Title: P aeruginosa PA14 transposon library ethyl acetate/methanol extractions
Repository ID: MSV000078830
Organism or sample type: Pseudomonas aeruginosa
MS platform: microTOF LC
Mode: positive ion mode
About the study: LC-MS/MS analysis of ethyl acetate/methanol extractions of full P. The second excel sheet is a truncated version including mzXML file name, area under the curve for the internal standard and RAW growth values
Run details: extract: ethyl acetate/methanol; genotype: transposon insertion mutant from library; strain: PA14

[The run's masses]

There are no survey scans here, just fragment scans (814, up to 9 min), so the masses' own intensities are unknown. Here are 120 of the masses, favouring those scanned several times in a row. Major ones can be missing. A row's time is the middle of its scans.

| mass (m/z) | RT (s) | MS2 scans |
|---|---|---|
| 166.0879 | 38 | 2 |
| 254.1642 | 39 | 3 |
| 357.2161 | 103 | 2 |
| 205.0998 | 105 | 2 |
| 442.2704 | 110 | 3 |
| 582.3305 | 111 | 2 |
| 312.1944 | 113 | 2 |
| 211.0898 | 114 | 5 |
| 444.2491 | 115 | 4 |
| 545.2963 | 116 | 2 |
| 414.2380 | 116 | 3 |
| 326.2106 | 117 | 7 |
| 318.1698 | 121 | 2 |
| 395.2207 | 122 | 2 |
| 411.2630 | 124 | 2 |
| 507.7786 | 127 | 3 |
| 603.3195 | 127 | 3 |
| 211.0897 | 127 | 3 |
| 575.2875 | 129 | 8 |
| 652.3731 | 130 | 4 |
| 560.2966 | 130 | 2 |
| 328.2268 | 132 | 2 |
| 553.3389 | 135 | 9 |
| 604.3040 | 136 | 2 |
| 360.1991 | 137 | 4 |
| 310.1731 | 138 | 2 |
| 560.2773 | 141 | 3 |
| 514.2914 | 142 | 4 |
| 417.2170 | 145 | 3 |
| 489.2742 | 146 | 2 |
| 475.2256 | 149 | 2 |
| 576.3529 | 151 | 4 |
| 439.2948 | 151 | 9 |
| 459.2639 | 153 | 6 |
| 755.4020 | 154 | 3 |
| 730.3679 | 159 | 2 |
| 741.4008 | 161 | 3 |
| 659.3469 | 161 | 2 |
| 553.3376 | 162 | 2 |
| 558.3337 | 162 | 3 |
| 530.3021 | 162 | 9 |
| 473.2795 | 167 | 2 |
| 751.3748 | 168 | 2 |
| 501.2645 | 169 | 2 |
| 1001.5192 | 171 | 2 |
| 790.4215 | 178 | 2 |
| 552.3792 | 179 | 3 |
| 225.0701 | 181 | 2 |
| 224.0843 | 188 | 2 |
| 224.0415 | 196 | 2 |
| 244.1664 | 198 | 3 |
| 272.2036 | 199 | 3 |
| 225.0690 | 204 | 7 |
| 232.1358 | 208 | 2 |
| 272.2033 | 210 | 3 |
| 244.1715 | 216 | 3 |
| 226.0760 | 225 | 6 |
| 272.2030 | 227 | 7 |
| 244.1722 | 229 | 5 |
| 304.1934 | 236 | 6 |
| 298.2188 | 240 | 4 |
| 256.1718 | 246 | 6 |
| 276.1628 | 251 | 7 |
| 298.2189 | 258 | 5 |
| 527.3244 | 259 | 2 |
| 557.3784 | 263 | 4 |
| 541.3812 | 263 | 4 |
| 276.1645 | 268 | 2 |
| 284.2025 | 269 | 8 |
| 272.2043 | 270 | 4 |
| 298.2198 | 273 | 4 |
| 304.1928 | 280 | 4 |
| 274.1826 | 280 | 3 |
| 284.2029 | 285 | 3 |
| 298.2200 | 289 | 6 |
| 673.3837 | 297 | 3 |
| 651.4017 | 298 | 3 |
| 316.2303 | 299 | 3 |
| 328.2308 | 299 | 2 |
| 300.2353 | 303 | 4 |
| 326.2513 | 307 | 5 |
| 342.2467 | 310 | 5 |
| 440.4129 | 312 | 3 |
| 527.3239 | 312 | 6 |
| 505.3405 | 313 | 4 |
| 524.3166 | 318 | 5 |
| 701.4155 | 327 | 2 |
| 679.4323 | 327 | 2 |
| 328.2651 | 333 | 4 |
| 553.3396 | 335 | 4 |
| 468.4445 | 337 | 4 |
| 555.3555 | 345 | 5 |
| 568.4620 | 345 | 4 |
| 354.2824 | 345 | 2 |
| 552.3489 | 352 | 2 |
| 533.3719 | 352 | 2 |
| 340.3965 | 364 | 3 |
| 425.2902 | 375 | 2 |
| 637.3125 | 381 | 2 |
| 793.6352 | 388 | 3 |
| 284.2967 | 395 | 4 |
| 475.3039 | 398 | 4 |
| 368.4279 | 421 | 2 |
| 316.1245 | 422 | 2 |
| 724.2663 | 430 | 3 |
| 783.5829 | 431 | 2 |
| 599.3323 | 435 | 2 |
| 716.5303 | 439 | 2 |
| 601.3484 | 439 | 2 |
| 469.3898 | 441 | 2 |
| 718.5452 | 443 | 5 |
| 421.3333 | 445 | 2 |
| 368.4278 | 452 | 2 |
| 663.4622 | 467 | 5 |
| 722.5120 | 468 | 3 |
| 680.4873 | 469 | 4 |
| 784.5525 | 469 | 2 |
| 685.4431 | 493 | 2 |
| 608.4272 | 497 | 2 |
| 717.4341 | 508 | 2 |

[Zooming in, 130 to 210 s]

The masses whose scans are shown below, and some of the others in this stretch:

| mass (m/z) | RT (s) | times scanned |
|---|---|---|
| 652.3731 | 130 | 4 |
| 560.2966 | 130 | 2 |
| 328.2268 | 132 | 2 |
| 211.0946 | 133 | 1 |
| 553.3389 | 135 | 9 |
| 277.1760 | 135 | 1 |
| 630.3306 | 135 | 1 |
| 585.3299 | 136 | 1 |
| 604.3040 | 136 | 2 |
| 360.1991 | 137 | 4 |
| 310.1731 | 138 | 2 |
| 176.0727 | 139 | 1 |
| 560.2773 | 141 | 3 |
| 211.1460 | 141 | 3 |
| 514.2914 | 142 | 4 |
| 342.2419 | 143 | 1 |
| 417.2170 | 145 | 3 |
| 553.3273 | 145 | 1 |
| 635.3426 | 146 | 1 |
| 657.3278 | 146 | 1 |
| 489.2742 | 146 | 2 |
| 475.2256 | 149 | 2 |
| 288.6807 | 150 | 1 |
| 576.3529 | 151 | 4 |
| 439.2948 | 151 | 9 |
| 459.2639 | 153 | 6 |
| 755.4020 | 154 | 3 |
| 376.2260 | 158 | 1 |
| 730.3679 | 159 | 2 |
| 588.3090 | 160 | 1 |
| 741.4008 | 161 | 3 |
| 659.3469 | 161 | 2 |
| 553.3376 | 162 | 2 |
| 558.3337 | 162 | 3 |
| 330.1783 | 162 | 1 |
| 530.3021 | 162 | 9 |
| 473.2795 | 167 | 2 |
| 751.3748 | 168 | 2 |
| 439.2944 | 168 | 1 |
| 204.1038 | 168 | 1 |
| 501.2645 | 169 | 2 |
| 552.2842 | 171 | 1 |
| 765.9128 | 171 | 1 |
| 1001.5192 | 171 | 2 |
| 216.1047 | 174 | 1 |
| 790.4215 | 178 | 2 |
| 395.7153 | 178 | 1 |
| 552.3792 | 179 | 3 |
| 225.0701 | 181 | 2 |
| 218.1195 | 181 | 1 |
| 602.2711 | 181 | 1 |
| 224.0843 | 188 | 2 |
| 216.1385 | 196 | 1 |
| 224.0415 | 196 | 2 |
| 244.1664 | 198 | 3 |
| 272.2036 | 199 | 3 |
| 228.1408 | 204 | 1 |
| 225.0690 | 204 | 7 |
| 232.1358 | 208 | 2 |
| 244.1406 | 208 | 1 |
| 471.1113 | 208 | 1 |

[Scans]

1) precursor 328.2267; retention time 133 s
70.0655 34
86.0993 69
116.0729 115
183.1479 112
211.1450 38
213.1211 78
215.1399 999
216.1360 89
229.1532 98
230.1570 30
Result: Fragment formulas: 229.1532 C11H21N2O3+, 215.1399 C10H19N2O3+, 213.1211 C10H17N2O3+, 183.1479 C10H19N2O+. [M+H]+ of C16H29N3O4; a weak lead is CCC(C)C(NC(=O)C1CCCN1C(=O)C(N)C(C)C)C(=O)O or something close to it. Estimated probability 0.52.

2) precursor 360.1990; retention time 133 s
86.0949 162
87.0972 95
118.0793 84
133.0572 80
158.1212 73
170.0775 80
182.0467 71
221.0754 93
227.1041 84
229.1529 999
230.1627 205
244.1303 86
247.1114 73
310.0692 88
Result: Ion formula probably C16H30N3O4S+. A better scan would help confirm this. Estimated probability 0.69.
Possible structures for C16H29N3O4S [M+H]+ (probability):
25% Met-Pro-Ile, CCC(C)C(NC(=O)C1CCCN1C(=O)C(N)CCSC)C(=O)O
8% Met-Pro-Leu, CSCCC(N)C(=O)N1CCCC1C(=O)NC(CC(C)C)C(=O)O
3% CSCCC(N)C(=O)N1CCC(C(=O)NC(C(=O)O)C(C)C)CC1
64% none of these

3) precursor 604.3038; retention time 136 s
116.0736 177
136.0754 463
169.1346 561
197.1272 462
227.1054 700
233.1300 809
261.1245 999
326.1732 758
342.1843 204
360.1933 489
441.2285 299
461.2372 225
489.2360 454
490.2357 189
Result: Fragment formulas: 227.1054 C15H15O2+, 169.1346 C9H17N2O+, 136.0754 C8H10NO+. Likely beta-casochemotide-1, CC(C)C(NC(=O)C1CCCN1C(=O)C(N)Cc1ccc(O)cc1)C(=O)NC(CCC(=O)O)C(=O)N1CCCC1C(=O)O or a close isomer (C29H41N5O9, [M+H]+). Estimated probability 0.72. Class: Polypeptides.

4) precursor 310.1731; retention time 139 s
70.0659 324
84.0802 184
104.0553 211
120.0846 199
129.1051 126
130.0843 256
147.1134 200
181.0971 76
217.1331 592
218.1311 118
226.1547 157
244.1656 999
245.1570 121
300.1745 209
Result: Ion formula probably C19H21FN3+. A better scan would help confirm this. Much of the strong signal is not assigned to this ion.

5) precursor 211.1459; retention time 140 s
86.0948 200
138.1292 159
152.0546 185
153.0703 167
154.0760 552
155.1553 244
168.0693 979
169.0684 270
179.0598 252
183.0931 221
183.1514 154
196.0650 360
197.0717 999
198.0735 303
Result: Neutral losses: CO to 183.1514. Ion formula probably C11H19N2O2+. A better scan would help confirm this. Much of the strong signal is not assigned to this ion.

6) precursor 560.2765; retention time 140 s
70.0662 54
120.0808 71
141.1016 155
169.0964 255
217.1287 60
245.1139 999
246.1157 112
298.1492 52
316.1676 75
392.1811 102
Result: Fragment formulas: 245.1139 C10H17N2O5+, 169.0964 C8H13N2O2+. Likely CC(N)C(=O)N1CCCC1C(=O)NC(Cc1ccccc1)C(=O)N1CCCC1C(=O)NC(CCC(=O)O)C(=O)O or a close isomer (C27H37N5O8, [M+H]+). Estimated probability 0.77. Class: Polypeptides.

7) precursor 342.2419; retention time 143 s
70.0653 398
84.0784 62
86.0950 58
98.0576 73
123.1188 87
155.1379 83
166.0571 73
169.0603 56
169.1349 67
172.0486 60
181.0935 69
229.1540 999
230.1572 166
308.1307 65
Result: Assigned ions: 229.1540 C11H21N2O3+, 169.1349 C9H17N2O+, 86.0950 C5H12N+, 70.0653 C4H8N+. [M+H]+ of C17H31N3O4; a weak lead is diprotin A, CCC(C)C(N)C(=O)N1CCCC1C(=O)NC(C(=O)O)C(C)CC or something close to it. Estimated probability 0.66. Class: Carboxylic acids and derivatives.
Possible structures for C17H31N3O4 [M+H]+ (probability):
34% diprotin A, CCC(C)C(N)C(=O)N1CCCC1C(=O)NC(C(=O)O)C(C)CC
5% Ile-Pro-Leu, CCC(C)C(N)C(=O)N1CCCC1C(=O)NC(CC(C)C)C(=O)O
4% CCC(C)C(N)C(=O)N1CCCC1C(=O)NC(C(=O)O)C(C)(C)C
57% none of these

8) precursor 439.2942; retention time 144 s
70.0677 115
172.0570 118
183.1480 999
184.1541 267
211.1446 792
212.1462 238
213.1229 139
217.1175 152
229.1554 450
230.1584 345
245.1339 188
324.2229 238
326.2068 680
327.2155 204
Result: Peaks explained: 211.1446 C11H19N2O2+, 183.1480 C10H19N2O+. Ion formula probably C22H39N4O5+. Estimated probability 0.58.

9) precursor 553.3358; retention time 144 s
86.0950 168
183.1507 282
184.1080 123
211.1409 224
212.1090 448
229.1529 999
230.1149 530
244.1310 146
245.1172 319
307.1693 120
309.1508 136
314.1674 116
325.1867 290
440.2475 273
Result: Ion C26H45N6O7+, likely [M+H]+ of C26H44N6O7; structure open. A better scan would help confirm this. Estimated probability 0.77.
Possible structures for C26H44N6O7 [M+H]+ (probability):
27% CC(C)CC(N)C(=O)N1CCCC1C(=O)NC(C(=O)N1CCCC1C(=O)NC(CCC(N)=O)C(=O)O)C(C)C
6% CCC(C)C(N)C(=O)N1CCCC1C(=O)NC(C(=O)N1CCCC1C(=O)NC(CCC(N)=O)C(=O)O)C(C)C (in silico)
67% none of these

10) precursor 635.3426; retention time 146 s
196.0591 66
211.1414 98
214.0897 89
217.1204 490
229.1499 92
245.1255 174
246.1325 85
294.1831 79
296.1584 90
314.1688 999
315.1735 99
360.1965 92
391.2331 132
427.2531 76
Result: Ion formula probably C30H47N6O9+. A better scan would help confirm this. Estimated probability 0.71.

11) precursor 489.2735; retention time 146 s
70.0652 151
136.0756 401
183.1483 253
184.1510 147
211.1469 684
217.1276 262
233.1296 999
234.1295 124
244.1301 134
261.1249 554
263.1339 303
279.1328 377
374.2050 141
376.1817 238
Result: Ion formula probably C25H37N4O6+. A better scan would help confirm this. Estimated probability 0.56.
Possible structures for C25H36N4O6 [M+H]+ (probability):
18% CC(C)CC(N)C(=O)N1CCCC1C(=O)NC(Cc1ccc(O)cc1)C(=O)N1CCCC1C(=O)O
3% CCC(C)C(N)C(=O)N1CCCC1C(=O)NC(Cc1ccc(O)cc1)C(=O)N1CCCC1C(=O)O (in silico)
79% none of these

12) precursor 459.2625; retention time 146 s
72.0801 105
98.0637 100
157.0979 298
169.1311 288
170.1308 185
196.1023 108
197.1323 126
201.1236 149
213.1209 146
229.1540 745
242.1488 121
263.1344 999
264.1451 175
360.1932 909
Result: Ion formula probably C24H35N4O5+. A better scan would help confirm this. Estimated probability 0.76.
Possible structures for C24H34N4O5 [M+H]+ (probability):
8% CC(C)C(N)C(=O)N1CCCC1C(=O)N1CCCC1C(=O)NC(Cc1ccccc1)C(=O)O (in silico)
3% CC(C)C(NC(=O)C1CCCN1)C(=O)N1CCCC1C(=O)NC(Cc1ccccc1)C(=O)O (in silico)
89% none of these

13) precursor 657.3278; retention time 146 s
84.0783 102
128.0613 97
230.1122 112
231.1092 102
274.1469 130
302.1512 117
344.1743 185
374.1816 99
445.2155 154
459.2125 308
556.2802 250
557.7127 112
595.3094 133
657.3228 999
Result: Ion formula probably C30H46N6NaO9+. Another ion of the same compound would help confirm this. Estimated probability 0.67.

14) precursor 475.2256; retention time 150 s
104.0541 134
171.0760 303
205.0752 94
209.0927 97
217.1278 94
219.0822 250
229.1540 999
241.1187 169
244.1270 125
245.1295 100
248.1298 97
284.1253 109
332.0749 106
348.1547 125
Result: Ion C20H35N4O7S+, likely [M+H]+ of C20H34N4O7S; structure open. A better scan would help confirm this. Estimated probability 0.89.

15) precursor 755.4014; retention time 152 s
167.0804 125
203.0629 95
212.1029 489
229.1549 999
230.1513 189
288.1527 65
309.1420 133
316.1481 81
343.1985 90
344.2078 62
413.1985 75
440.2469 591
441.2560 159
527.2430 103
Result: Fragment formulas: 229.1549 C11H21N2O3+, 212.1029 C9H14N3O3+. Ion C33H55N8O12+, likely [M+H]+ of C33H54N8O12; structure open. Estimated probability 0.85.

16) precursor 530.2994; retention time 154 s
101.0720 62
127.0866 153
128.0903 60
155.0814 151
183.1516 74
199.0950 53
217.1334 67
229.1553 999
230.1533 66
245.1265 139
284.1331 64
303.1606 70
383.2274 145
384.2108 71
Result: [M+H]+ of C27H39N5O6; a weak lead is CCC(C)C(NC(=O)C1CCCN1C(=O)CNC(=O)C1CCCN1C(=O)C(N)Cc1ccccc1)C(=O)O or something close to it. Estimated probability 0.52. Class: Polypeptides. A better scan would help confirm this.
Possible structures for C27H39N5O6 [M+H]+ (probability):
33% CCC(C)C(NC(=O)C1CCCN1C(=O)CNC(=O)C1CCCN1C(=O)C(N)Cc1ccccc1)C(=O)O
7% CC(C)CC(NC(=O)C1CCCN1C(=O)CNC(=O)C1CCCN1C(=O)C(N)Cc1ccccc1)C(=O)O (in silico)
3% CCC(C)C(NC(=O)C1CCCN1C(=O)C(Cc1ccccc1)NC(=O)C1CCCN1C(=O)CN)C(=O)O
57% none of these

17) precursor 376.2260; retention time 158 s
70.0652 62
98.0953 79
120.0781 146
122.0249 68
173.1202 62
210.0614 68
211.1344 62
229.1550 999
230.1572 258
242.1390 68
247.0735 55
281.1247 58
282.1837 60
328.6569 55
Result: Ion C20H30N3O4+, likely [M+H]+ of C20H29N3O4; structure open. A better scan would help confirm this. Estimated probability 0.71.
Possible structures for C20H29N3O4 [M+H]+ (probability):
28% Phe-Pro-Ile, CCC(C)C(NC(=O)C1CCCN1C(=O)C(N)Cc1ccccc1)C(=O)O
7% CC(C)C(NC(=O)C1CCN(C(=O)C(N)Cc2ccccc2)CC1)C(=O)O
65% none of these

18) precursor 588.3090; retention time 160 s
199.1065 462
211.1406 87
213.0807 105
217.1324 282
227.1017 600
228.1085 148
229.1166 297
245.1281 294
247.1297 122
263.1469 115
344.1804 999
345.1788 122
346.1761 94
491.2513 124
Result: Assigned product ions: 227.1017 C10H15N2O4+, 199.1065 C9H15N2O3+. Ion C29H42N5O8+, likely [M+H]+ of C29H41N5O8; structure open. Estimated probability 0.87.
Possible structures for C29H41N5O8 [M+H]+ (probability):
8% CC(C)C(NC(=O)C(CCC(=O)O)NC(=O)C1CCCN1C(=O)C(Cc1ccccc1)NC(=O)C1CCCN1)C(=O)O (in silico)
3% CC(C)C(NC(=O)C(CCC(=O)O)NC(=O)C1CCCN1C(=O)C1CCCN1C(=O)C(N)Cc1ccccc1)C(=O)O (in silico)
89% none of these

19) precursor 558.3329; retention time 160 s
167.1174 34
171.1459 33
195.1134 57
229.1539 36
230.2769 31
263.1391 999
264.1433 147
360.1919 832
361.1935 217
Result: Assigned ions: 263.1391 C14H19N2O3+, 195.1134 C10H15N2O2+. Likely CC(C)C(N)C(=O)NC(C(=O)N1CCCC1C(=O)N1CCCC1C(=O)NC(Cc1ccccc1)C(=O)O)C(C)C or a close isomer (C29H43N5O6, [M+H]+). Estimated probability 0.77. Class: Polypeptides.

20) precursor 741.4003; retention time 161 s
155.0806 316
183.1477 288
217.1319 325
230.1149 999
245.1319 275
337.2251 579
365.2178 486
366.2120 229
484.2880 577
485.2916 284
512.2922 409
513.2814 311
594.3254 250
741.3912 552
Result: Ion C36H53N8O9+, likely [M+H]+ of C36H52N8O9; structure open. Estimated probability 0.83.
Possible structures for C36H52N8O9 [M+H]+ (probability):
47% CCC(C)C(NC(=O)C1CCCN1C(=O)CNC(=O)C1CCCN1C(=O)C(N)Cc1ccccc1)C(=O)N1CCCC1C(=O)NC(CC(N)=O)C(=O)O
53% none of these

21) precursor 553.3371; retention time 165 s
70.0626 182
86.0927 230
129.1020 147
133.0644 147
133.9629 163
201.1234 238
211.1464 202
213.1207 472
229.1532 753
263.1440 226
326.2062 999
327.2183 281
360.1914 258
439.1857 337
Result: [M+H]+ of C26H44N6O7; a weak lead is CCC(C)C(NC(=O)C(N)CC(N)=O)C(=O)N1CCCC1C(=O)N1CCCC1C(=O)NC(CC(C)C)C(=O)O or something close to it. Estimated probability 0.52. Class: Polypeptides. A better scan would help confirm this.

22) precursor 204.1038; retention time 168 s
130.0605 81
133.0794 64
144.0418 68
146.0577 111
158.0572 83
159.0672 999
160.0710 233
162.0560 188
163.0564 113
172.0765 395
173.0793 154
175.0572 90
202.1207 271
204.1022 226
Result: Reads as calcium adduct ion (CaC9H19NNa+). Estimated probability 0.77.

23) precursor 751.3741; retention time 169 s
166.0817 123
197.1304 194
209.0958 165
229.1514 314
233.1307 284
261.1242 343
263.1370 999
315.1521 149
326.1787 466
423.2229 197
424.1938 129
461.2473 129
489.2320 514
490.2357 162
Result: Likely CC(C)C(NC(=O)C1CCCN1C(=O)C(N)Cc1ccc(O)cc1)C(=O)NC(CCC(=O)O)C(=O)N1CCCC1C(=O)NC(Cc1ccccc1)C(=O)O or a close isomer (C38H50N6O10, [M+H]+). Estimated probability 0.73. Class: Carboxylic acids and derivatives. A better scan would help confirm this.

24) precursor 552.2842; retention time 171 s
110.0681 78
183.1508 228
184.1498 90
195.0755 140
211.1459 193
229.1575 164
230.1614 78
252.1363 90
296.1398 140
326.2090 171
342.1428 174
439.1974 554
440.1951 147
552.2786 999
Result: Ion C27H39N5NaO6+, likely [M+Na]+ of C27H39N5O6; structure open. A better scan would help confirm this. Estimated probability 0.82.
Possible structures for C27H39N5O6 [M+Na]+ (probability):
5% CC(C)CC(NC(=O)C1CCCN1C(=O)C(Cc1ccccc1)NC(=O)C1CCCN1C(=O)CN)C(=O)O
4% CCC(C)C(NC(=O)C1CCCN1C(=O)C(Cc1ccccc1)NC(=O)C1CCCN1C(=O)CN)C(=O)O
4% CCC(C)C(NC(=O)C1CCCN1C(=O)C(Cc1ccccc1)NC(=O)CNC(=O)C1CCCN1)C(=O)O (in silico)
87% none of these

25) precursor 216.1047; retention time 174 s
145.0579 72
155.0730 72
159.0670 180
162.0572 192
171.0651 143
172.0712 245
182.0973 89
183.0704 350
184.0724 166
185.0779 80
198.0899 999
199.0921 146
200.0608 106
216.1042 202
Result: Ion formula probably C13H14NO2+. A better scan would help confirm this.

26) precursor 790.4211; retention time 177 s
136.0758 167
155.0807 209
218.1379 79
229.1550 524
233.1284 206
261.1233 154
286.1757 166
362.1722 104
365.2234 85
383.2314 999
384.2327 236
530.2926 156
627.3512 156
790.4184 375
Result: Fragment formulas: 233.1284 C13H17N2O2+, 229.1550 C11H21N2O3+, 155.0807 C7H11N2O2+. Likely CCC(C)C(NC(=O)C1CCCN1C(=O)CNC(=O)C1CCCN1C(=O)C(Cc1ccccc1)NC(=O)C1CCCN1C(=O)C(N)Cc1ccc(O)cc1)C(=O)O or a close isomer (C41H55N7O9, [M+H]+). Estimated probability 0.70.

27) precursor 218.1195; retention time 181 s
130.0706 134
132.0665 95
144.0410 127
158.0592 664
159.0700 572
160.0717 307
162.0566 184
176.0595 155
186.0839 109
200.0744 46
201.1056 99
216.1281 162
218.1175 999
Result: Neutral losses: C4H8 to 162.0566. Ion formula probably C13H16NO2+. A better scan would help confirm this.

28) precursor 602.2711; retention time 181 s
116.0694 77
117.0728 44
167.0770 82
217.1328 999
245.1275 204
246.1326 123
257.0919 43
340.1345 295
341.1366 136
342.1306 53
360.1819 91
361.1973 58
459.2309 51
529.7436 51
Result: Ion C29H40N5O7S+, likely [M+H]+ of C29H39N5O7S; structure open. A better scan would help confirm this. Estimated probability 0.81.
Possible structures for C29H39N5O7S [M+H]+ (probability):
16% CSCCC(NC(=O)C1CCC(=O)N1)C(=O)N1CCCC1C(=O)NC(Cc1ccccc1)C(=O)N1CCCC1C(=O)O (in silico)
84% none of these

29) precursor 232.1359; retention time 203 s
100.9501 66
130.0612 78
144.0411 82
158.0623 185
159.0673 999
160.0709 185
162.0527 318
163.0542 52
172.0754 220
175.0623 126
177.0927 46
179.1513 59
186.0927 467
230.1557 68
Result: Neutral losses: C2H6O to 186.0927. Peaks explained: 186.0927 C12H12NO+, 172.0754 C11H10NO+. [M+H]+ of C14H17NO2; best candidate, uncertain: 1-hydroxy-2-pentylquinolin-4-one, CCCCCc1cc(=O)c2ccccc2n1O. Estimated probability 0.58. Class: Quinolines and derivatives.
Possible structures for C14H17NO2 [M+H]+ (probability):
58% 1-hydroxy-2-pentylquinolin-4-one, CCCCCc1cc(=O)c2ccccc2n1O
42% none of these

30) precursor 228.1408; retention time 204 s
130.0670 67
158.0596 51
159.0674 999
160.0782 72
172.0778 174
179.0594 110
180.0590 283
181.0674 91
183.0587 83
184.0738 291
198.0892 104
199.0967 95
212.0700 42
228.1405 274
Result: Neutral losses: C4H8 to 172.0778. Ion C15H18NO+, likely [M+H]+ of C15H17NO; structure open. A better scan would help confirm this. Estimated probability 0.77.
Possible structures for C15H17NO [M+H]+ (probability):
13% 2-[(E)-3-methylpent-2-enyl]-1H-quinolin-4-one, CCC(C)=CCc1cc(=O)c2ccccc2[nH]1
5% CCCC=CCc1cc(=O)c2ccccc2[nH]1 (in silico)
82% none of these

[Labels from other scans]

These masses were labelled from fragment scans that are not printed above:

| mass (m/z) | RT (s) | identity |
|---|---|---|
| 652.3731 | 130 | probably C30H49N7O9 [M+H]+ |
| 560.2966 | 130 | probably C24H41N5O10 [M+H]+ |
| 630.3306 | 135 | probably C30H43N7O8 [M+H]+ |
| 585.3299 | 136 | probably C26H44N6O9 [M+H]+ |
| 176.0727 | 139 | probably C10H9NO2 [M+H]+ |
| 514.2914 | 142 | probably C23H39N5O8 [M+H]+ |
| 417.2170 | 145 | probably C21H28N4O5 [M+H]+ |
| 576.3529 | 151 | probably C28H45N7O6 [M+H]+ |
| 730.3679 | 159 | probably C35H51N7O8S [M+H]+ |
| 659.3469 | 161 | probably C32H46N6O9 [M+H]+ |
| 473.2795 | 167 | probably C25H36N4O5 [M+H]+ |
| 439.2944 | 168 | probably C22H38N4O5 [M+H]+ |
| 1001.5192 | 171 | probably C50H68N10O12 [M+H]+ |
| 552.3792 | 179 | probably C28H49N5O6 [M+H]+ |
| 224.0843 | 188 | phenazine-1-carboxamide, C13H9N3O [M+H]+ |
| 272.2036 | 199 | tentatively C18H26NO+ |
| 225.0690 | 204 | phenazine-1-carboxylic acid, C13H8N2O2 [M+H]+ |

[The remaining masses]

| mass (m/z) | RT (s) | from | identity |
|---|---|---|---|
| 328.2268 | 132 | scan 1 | tentatively CCC(C)C(NC(=O)C1CCCN1C(=O)C(N)C(C)C)C(=O)O or an isomer, C16H29N3O4 [M+H]+ |
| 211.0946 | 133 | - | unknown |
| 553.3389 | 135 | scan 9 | probably C26H44N6O7 [M+H]+ |
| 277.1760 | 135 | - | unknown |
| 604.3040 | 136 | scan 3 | likely beta-casochemotide-1 or an isomer, C29H41N5O9 [M+H]+ |
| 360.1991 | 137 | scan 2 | tentatively C16H30N3O4S+ |
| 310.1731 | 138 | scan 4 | tentatively C19H21FN3+ (the spectrum may be mixed) |
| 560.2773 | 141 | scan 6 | likely CC(N)C(=O)N1CCCC1C(=O)NC(Cc1ccccc1)C(=O)N1CCCC1C(=O)NC(CCC(=O)O)C(=O)O or an isomer, C27H37N5O8 [M+H]+ |
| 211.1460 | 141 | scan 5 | tentatively C11H19N2O2+ (the spectrum may be mixed) |
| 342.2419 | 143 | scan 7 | tentatively diprotin A or an isomer, C17H31N3O4 [M+H]+ |
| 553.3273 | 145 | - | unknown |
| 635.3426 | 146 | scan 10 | tentatively C30H47N6O9+ |
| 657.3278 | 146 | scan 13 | tentatively C30H46N6NaO9+ |
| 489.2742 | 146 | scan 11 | tentatively C25H37N4O6+ |
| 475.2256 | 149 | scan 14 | probably C20H34N4O7S [M+H]+ |
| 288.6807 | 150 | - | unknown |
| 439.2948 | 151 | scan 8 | tentatively C22H39N4O5+ |
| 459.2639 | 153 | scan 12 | tentatively C24H35N4O5+ |
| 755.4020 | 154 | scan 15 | probably C33H54N8O12 [M+H]+ |
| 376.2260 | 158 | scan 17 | probably C20H29N3O4 [M+H]+ |
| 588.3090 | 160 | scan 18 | probably C29H41N5O8 [M+H]+ |
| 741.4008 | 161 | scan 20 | probably C36H52N8O9 [M+H]+ |
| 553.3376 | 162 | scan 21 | tentatively CCC(C)C(NC(=O)C(N)CC(N)=O)C(=O)N1CCCC1C(=O)N1CCCC1C(=O)NC(CC(C)C)C(=O)O or an isomer, C26H44N6O7 [M+H]+ |
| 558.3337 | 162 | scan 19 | likely CC(C)C(N)C(=O)NC(C(=O)N1CCCC1C(=O)N1CCCC1C(=O)NC(Cc1ccccc1)C(=O)O)C(C)C or an isomer, C29H43N5O6 [M+H]+ |
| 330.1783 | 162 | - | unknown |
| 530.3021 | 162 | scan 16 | tentatively CCC(C)C(NC(=O)C1CCCN1C(=O)CNC(=O)C1CCCN1C(=O)C(N)Cc1ccccc1)C(=O)O or an isomer, C27H39N5O6 [M+H]+ |
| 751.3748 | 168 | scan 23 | likely CC(C)C(NC(=O)C1CCCN1C(=O)C(N)Cc1ccc(O)cc1)C(=O)NC(CCC(=O)O)C(=O)N1CCCC1C(=O)NC(Cc1ccccc1)C(=O)O or an isomer, C38H50N6O10 [M+H]+ |
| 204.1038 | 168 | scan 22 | probably a calcium adduct ion |
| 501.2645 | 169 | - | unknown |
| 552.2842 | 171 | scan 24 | probably C27H39N5O6 [M+Na]+ |
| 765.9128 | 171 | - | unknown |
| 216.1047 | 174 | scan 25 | tentatively C13H14NO2+ |
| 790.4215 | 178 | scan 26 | likely CCC(C)C(NC(=O)C1CCCN1C(=O)CNC(=O)C1CCCN1C(=O)C(Cc1ccccc1)NC(=O)C1CCCN1C(=O)C(N)Cc1ccc(O)cc1)C(=O)O or an isomer, C41H55N7O9 [M+H]+ |
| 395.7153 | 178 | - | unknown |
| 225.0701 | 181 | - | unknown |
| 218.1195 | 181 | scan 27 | tentatively C13H16NO2+ |
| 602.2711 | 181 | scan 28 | probably C29H39N5O7S [M+H]+ |
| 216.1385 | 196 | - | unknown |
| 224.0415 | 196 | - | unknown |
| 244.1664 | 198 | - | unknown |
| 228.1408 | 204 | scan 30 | probably C15H17NO [M+H]+ |
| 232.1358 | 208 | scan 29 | tentatively 1-hydroxy-2-pentylquinolin-4-one, C14H17NO2 [M+H]+ |
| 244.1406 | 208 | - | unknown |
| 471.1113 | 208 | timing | probably [2M+Na]+ of the molecule that gives 225.0690 (phenazine-1-carboxylic acid) |

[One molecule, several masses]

- At 204 s, 2 masses probably come from one molecule, phenazine-1-carboxylic acid (C13H8N2O2): 225.0690 [M+H]+ and 471.1113 [2M+Na]+.